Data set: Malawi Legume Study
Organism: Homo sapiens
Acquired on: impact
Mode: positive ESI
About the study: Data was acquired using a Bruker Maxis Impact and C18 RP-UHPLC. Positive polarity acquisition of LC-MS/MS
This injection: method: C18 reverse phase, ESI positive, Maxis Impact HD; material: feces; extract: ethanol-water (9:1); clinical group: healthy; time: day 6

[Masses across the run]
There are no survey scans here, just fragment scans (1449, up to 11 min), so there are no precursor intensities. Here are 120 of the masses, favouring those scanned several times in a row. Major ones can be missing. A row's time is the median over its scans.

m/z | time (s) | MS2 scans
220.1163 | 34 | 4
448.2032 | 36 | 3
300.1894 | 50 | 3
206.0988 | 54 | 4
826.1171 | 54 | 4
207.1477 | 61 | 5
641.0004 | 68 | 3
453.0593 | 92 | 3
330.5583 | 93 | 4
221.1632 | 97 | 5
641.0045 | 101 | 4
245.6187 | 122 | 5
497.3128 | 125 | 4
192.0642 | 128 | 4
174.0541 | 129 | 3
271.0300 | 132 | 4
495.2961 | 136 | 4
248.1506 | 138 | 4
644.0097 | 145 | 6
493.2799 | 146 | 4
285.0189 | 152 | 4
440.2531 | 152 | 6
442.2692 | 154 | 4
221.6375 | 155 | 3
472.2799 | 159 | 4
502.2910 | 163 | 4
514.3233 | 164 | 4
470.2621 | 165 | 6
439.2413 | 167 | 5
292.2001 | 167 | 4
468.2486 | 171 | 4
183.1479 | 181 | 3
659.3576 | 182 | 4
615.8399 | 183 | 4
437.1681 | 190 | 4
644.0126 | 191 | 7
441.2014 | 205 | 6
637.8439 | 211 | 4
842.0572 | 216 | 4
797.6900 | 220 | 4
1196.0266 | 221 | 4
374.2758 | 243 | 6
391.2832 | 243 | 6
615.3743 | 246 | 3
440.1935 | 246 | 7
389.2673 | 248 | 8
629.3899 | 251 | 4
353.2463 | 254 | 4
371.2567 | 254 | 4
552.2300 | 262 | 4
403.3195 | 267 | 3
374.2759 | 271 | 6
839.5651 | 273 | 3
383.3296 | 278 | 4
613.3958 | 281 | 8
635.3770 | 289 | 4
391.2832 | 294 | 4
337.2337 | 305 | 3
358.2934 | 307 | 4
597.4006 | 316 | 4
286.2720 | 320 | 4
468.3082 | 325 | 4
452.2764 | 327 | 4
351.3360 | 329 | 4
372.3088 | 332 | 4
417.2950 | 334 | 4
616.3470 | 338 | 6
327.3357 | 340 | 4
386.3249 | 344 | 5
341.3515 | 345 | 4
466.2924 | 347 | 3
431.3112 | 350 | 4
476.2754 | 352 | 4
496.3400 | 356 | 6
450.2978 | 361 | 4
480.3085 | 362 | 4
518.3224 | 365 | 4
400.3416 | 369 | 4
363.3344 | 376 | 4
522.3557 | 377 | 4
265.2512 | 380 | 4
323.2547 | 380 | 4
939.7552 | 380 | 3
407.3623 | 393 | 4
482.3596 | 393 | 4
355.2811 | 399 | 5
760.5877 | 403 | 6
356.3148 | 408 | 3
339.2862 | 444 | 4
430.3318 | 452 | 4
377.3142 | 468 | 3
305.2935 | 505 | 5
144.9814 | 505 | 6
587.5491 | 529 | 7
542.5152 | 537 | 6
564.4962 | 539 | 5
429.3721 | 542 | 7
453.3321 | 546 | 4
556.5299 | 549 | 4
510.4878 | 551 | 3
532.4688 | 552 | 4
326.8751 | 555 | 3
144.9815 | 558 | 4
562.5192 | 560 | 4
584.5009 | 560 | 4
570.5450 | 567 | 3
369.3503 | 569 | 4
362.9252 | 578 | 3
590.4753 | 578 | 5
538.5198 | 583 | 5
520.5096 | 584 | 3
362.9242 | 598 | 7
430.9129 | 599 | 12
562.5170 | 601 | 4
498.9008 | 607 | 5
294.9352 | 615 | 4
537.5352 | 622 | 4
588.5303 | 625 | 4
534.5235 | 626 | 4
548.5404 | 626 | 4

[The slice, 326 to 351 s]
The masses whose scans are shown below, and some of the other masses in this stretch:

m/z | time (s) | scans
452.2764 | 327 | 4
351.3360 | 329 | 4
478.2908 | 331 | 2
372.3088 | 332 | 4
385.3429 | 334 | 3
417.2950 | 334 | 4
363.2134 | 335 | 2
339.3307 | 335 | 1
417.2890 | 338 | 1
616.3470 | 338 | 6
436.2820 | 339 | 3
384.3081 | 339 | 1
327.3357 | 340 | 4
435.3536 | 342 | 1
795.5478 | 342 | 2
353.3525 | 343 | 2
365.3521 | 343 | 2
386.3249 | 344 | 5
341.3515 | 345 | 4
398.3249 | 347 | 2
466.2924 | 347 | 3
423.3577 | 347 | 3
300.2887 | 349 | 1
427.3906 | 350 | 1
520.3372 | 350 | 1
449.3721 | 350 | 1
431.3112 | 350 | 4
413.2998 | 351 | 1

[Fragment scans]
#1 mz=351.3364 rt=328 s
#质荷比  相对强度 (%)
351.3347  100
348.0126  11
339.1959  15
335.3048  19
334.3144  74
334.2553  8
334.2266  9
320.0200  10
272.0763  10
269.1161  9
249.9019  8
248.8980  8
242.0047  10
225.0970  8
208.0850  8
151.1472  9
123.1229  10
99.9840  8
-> Tentative composition C22H43N2O+. This scan alone may not settle the call.

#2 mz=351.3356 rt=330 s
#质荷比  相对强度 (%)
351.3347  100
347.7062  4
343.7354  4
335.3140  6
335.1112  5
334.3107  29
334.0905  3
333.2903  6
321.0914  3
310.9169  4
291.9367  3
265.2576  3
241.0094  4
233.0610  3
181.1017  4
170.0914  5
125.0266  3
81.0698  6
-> Likely formula C22H42N2O ([M+H]+, ion C22H43N2O+).

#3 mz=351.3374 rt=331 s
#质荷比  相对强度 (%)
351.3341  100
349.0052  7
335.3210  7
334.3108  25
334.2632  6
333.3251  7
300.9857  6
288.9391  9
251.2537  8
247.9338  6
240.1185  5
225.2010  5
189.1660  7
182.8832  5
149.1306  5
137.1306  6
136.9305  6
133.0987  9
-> Tentative composition C22H43N2O+.

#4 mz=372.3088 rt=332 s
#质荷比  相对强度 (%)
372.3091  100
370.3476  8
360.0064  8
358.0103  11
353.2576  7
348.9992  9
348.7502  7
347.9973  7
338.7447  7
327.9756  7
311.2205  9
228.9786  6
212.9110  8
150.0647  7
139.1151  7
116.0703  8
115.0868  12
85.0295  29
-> The ion is C21H42NO4+. This scan alone may not settle the call.

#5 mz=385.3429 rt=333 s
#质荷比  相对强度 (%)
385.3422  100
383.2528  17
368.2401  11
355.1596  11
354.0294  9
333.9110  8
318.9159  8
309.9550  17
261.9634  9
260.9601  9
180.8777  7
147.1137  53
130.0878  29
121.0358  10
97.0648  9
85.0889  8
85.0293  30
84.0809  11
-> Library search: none. Formula candidates: C22H45N2O3+, score 0.16. Small ions: 130.0878 C6H12NO2+, 85.0293 C4H5O2+, 84.0809 C5H10N+. Often a marker: 84.0809 (lysine or pipecolate immonium); isomers are possible.

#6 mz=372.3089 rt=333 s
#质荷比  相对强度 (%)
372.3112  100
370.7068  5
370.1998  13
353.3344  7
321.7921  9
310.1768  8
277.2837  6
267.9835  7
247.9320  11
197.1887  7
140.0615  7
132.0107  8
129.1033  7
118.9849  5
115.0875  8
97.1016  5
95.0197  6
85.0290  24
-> The ion is C21H42NO4+. This scan alone may not settle the call.

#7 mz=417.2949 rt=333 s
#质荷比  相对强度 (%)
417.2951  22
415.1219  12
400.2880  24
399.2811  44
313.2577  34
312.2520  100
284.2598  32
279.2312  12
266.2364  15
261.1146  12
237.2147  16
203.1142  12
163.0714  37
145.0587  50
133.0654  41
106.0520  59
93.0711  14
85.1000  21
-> Tentative composition C21H41N2O6+.
Peak assignments:
  m/z 417.2951 C21H41N2O6+ precursor
  m/z 399.2811 C21H39N2O5+ (loss of H2O)
  m/z 312.2520 C18H34NO3+
  m/z 284.2598 C17H34NO2+
  m/z 279.2312 C18H31O2+
  m/z 163.0714 C5H11N2O4+
  m/z 145.0587 C5H9N2O3+
  m/z 133.0654 C9H9O+
  m/z 93.0711 C7H9+
  m/z 85.1000 C6H13+

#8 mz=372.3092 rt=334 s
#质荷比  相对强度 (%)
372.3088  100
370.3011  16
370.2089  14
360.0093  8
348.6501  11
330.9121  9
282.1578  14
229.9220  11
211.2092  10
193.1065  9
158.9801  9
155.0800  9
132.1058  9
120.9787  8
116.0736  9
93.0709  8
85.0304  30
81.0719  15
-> The ion is C21H42NO4+. This scan alone may not settle the call. Some main peaks are unassigned, so the spectrum may be mixed.

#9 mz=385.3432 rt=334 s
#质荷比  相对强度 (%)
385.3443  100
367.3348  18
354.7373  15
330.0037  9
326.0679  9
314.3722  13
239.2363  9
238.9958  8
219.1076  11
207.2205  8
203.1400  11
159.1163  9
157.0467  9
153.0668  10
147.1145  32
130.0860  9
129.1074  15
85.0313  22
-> Tentative composition C27H45O+. This scan alone may not settle the call.

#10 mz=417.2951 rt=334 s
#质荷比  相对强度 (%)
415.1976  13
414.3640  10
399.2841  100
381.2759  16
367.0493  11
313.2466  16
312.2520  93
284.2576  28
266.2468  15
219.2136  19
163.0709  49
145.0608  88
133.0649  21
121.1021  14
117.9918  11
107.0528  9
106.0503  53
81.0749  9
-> Tentative composition C21H41N2O6+.
Peak assignments:
  m/z 399.2841 C21H39N2O5+ (loss of H2O)
  m/z 381.2759 C21H37N2O4+ (loss of 2 H2O)
  m/z 313.2466 C17H33N2O3+
  m/z 312.2520 C18H34NO3+
  m/z 284.2576 C17H34NO2+
  m/z 266.2468 C17H32NO+
  m/z 163.0709 C5H11N2O4+
  m/z 145.0608 C5H9N2O3+
  m/z 133.0649 C9H9O+
  m/z 121.1021 C9H13+
  m/z 106.0503 C3H8NO3+

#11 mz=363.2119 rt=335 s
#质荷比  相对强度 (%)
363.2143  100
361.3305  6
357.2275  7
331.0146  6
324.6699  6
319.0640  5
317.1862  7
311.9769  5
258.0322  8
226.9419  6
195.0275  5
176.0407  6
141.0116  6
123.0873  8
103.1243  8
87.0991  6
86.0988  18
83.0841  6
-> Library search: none. Formula: undetermined. Small ions: 103.1243 C5H15N2+, 83.0841 C6H11+.

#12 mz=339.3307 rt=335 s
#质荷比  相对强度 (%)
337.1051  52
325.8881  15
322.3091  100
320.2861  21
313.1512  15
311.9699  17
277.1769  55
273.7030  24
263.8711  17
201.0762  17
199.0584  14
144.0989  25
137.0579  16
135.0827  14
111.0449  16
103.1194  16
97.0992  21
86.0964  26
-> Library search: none. Formula: undetermined. Small ions: 97.0992 C7H13+, 86.0964 C5H12N+. Often a marker: 86.0964 (leucine or isoleucine immonium); isomers are possible.

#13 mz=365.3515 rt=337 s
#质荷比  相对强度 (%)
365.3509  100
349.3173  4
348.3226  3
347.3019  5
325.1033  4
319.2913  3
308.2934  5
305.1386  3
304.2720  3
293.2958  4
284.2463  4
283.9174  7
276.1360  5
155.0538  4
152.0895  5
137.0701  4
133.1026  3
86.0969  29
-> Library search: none. Formula candidates: C23H45N2O+, score 0.83. Top candidate: [M+H]+ of C23H44N2O. Assuming C23H45N2O+: assigned product ions: 349.3173 C22H41N2O+, 348.3226 C23H42NO+, 308.2934 C20H38NO+, 293.2958 C19H37N2+, 133.1026 C10H13+, 86.0969 C5H12N+. Mass differences fit NH3 to 348.3226.

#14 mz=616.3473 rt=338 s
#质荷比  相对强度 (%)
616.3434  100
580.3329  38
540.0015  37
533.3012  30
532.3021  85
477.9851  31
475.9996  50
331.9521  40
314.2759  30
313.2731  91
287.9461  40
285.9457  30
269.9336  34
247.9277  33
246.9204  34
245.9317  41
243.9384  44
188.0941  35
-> Tentative composition C27H55NO12P+. This scan alone may not settle the call. Some main peaks are unassigned, so the spectrum may be mixed.

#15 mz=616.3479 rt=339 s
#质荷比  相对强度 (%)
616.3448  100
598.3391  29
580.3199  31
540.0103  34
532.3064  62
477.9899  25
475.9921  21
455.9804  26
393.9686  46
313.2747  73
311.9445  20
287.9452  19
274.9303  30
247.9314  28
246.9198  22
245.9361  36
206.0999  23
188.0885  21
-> Likely formula C27H54NO12P ([M+H]+, ion C27H55NO12P+). Some main peaks are unassigned, so the spectrum may be mixed.

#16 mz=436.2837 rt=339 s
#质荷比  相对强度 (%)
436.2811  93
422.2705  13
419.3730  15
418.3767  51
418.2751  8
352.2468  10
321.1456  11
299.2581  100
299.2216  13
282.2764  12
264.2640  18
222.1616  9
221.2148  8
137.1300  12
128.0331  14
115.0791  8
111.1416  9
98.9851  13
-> Tentative composition C21H43NO6P+. This scan alone may not settle the call.
Peak assignments:
  m/z 436.2811 C21H43NO6P+ precursor
  m/z 418.2751 C21H41NO5P+ (loss of H2O)
  m/z 321.1456 C14H26O6P+
  m/z 299.2581 C18H35O3+
  m/z 282.2764 C18H36NO+
  m/z 128.0331 C5H6NO3+
  m/z 98.9851 H4O4P+

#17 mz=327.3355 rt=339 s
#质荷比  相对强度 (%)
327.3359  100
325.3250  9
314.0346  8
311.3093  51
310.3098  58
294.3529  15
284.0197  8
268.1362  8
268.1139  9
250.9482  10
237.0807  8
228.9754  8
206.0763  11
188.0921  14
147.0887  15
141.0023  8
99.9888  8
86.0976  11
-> The ion is C20H43N2O+. This scan alone may not settle the call.

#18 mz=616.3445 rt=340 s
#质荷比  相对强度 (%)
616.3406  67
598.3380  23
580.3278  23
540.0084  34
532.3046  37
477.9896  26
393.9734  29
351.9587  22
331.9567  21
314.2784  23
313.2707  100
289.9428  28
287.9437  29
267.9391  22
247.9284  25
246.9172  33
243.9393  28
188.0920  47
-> Tentative composition C27H55NO12P+. Some main peaks are unassigned, so the spectrum may be mixed.

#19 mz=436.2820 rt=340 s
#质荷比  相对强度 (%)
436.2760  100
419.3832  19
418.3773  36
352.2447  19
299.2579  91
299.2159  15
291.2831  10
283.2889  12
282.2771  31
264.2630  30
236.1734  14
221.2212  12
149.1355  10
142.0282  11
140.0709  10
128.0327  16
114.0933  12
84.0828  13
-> Tentative composition C21H43NO6P+. This scan alone may not settle the call.
Peak assignments:
  m/z 436.2760 C21H43NO6P+ precursor
  m/z 299.2579 C18H35O3+
  m/z 282.2771 C18H36NO+
  m/z 140.0709 C7H10NO2+
  m/z 128.0327 C5H6NO3+

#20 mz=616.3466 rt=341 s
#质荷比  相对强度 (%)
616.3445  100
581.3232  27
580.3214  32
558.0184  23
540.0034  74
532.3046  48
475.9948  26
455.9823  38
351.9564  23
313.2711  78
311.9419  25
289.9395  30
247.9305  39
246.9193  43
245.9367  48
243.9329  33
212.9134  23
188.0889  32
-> Tentative composition C27H55NO12P+. This scan alone may not settle the call. Some main peaks are unassigned, so the spectrum may be mixed.

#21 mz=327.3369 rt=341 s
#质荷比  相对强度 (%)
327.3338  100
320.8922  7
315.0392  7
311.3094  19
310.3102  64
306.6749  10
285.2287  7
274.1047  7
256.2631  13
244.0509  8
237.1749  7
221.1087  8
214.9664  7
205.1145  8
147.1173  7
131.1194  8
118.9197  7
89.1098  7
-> [M+H]+ of C20H42N2O; a weak lead is palmitoylputrescine, CCCCCCCCCCCCCCCC(=O)NCCCCN or something close to it.

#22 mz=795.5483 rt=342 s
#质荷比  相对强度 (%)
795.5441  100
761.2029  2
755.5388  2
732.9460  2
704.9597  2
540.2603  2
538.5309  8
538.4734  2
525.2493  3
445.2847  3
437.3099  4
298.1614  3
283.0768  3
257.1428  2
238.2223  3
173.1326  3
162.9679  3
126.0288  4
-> Tentative composition C39H80NaO14+. Another ion of the same compound would help confirm this.

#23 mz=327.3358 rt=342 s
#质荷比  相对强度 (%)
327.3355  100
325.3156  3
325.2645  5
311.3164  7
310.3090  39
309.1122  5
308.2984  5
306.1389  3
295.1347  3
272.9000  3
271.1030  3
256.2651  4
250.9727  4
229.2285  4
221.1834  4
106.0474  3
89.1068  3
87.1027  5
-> Likely formula C20H42N2O ([M+H]+, ion C20H43N2O+).
Candidates for C20H42N2O [M+H]+, with the chance of each:
  N-(2-aminoethyl)octadecanamide, CCCCCCCCCCCCCCCCCC(=O)NCCN 8%
  palmitoylputrescine, CCCCCCCCCCCCCCCC(=O)NCCCCN 7%
  4-amino-N-hexadecylbutanamide, CCCCCCCCCCCCCCCCNC(=O)CCCN 4%
  something else 81%
Peak assignments:
  m/z 327.3355 C20H43N2O+ precursor
  m/z 310.3090 C20H40NO+ (loss of NH3)
  m/z 256.2651 C16H34NO+ (loss of C4H9N)
  m/z 229.2285 C13H29N2O+ (loss of C7H14)
  m/z 89.1068 C4H13N2+

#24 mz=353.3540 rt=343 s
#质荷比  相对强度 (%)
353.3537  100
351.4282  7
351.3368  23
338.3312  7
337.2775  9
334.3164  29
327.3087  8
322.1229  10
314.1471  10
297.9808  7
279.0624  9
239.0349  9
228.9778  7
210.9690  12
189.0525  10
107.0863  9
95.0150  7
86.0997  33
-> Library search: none. Formula: undetermined. Small ions: 107.0863 C8H11+.

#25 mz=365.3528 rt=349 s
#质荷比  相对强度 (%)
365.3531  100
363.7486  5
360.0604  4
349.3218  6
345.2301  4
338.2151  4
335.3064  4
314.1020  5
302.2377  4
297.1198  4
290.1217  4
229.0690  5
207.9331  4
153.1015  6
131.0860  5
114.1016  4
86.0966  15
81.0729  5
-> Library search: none. Formula candidates: C23H45N2O+, score 0.13. Small ions: 86.0966 C5H12N+. Often a marker: 86.0966 (leucine or isoleucine immonium); isomers are possible.

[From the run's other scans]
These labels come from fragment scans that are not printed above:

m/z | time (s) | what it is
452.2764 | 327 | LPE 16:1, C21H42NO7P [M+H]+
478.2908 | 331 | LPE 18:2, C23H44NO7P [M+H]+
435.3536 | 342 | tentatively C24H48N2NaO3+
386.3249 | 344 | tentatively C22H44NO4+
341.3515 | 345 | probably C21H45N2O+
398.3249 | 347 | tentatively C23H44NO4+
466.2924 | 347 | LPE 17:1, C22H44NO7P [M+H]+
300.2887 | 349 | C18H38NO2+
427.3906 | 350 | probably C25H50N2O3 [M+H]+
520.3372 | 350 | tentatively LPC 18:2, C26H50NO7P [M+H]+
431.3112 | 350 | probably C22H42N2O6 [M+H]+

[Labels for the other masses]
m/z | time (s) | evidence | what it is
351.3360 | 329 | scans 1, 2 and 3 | probably C22H42N2O [M+H]+
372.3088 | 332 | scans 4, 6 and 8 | probably C21H42NO4+
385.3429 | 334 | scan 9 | tentatively C27H45O+
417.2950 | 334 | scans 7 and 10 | tentatively C21H41N2O6+
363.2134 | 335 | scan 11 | unassigned
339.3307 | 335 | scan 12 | unassigned
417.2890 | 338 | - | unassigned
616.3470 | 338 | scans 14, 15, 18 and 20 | probably C27H54NO12P [M+H]+ (the spectrum may be mixed)
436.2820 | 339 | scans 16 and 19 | tentatively C21H43NO6P+
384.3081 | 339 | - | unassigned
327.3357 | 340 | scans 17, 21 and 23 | tentatively palmitoylputrescine or an isomer, C20H42N2O [M+H]+
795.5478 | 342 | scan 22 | tentatively C39H80NaO14+
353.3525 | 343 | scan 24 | unassigned
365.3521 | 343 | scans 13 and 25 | unassigned
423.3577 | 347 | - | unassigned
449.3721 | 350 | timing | probably [M+Na]+ of the molecule that gives 427.3906 (C25H50N2O3)
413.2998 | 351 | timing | probably [M+H-H2O]+ of the molecule that gives 431.3112 (C22H42N2O6)

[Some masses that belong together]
- At 350 s, 2 masses probably come from one molecule, C25H50N2O3: 427.3906 [M+H]+ and 449.3721 [M+Na]+.
- At 350 s, 2 masses probably come from one molecule, C22H42N2O6: 431.3112 [M+H]+ and 413.2998 [M+H-H2O]+.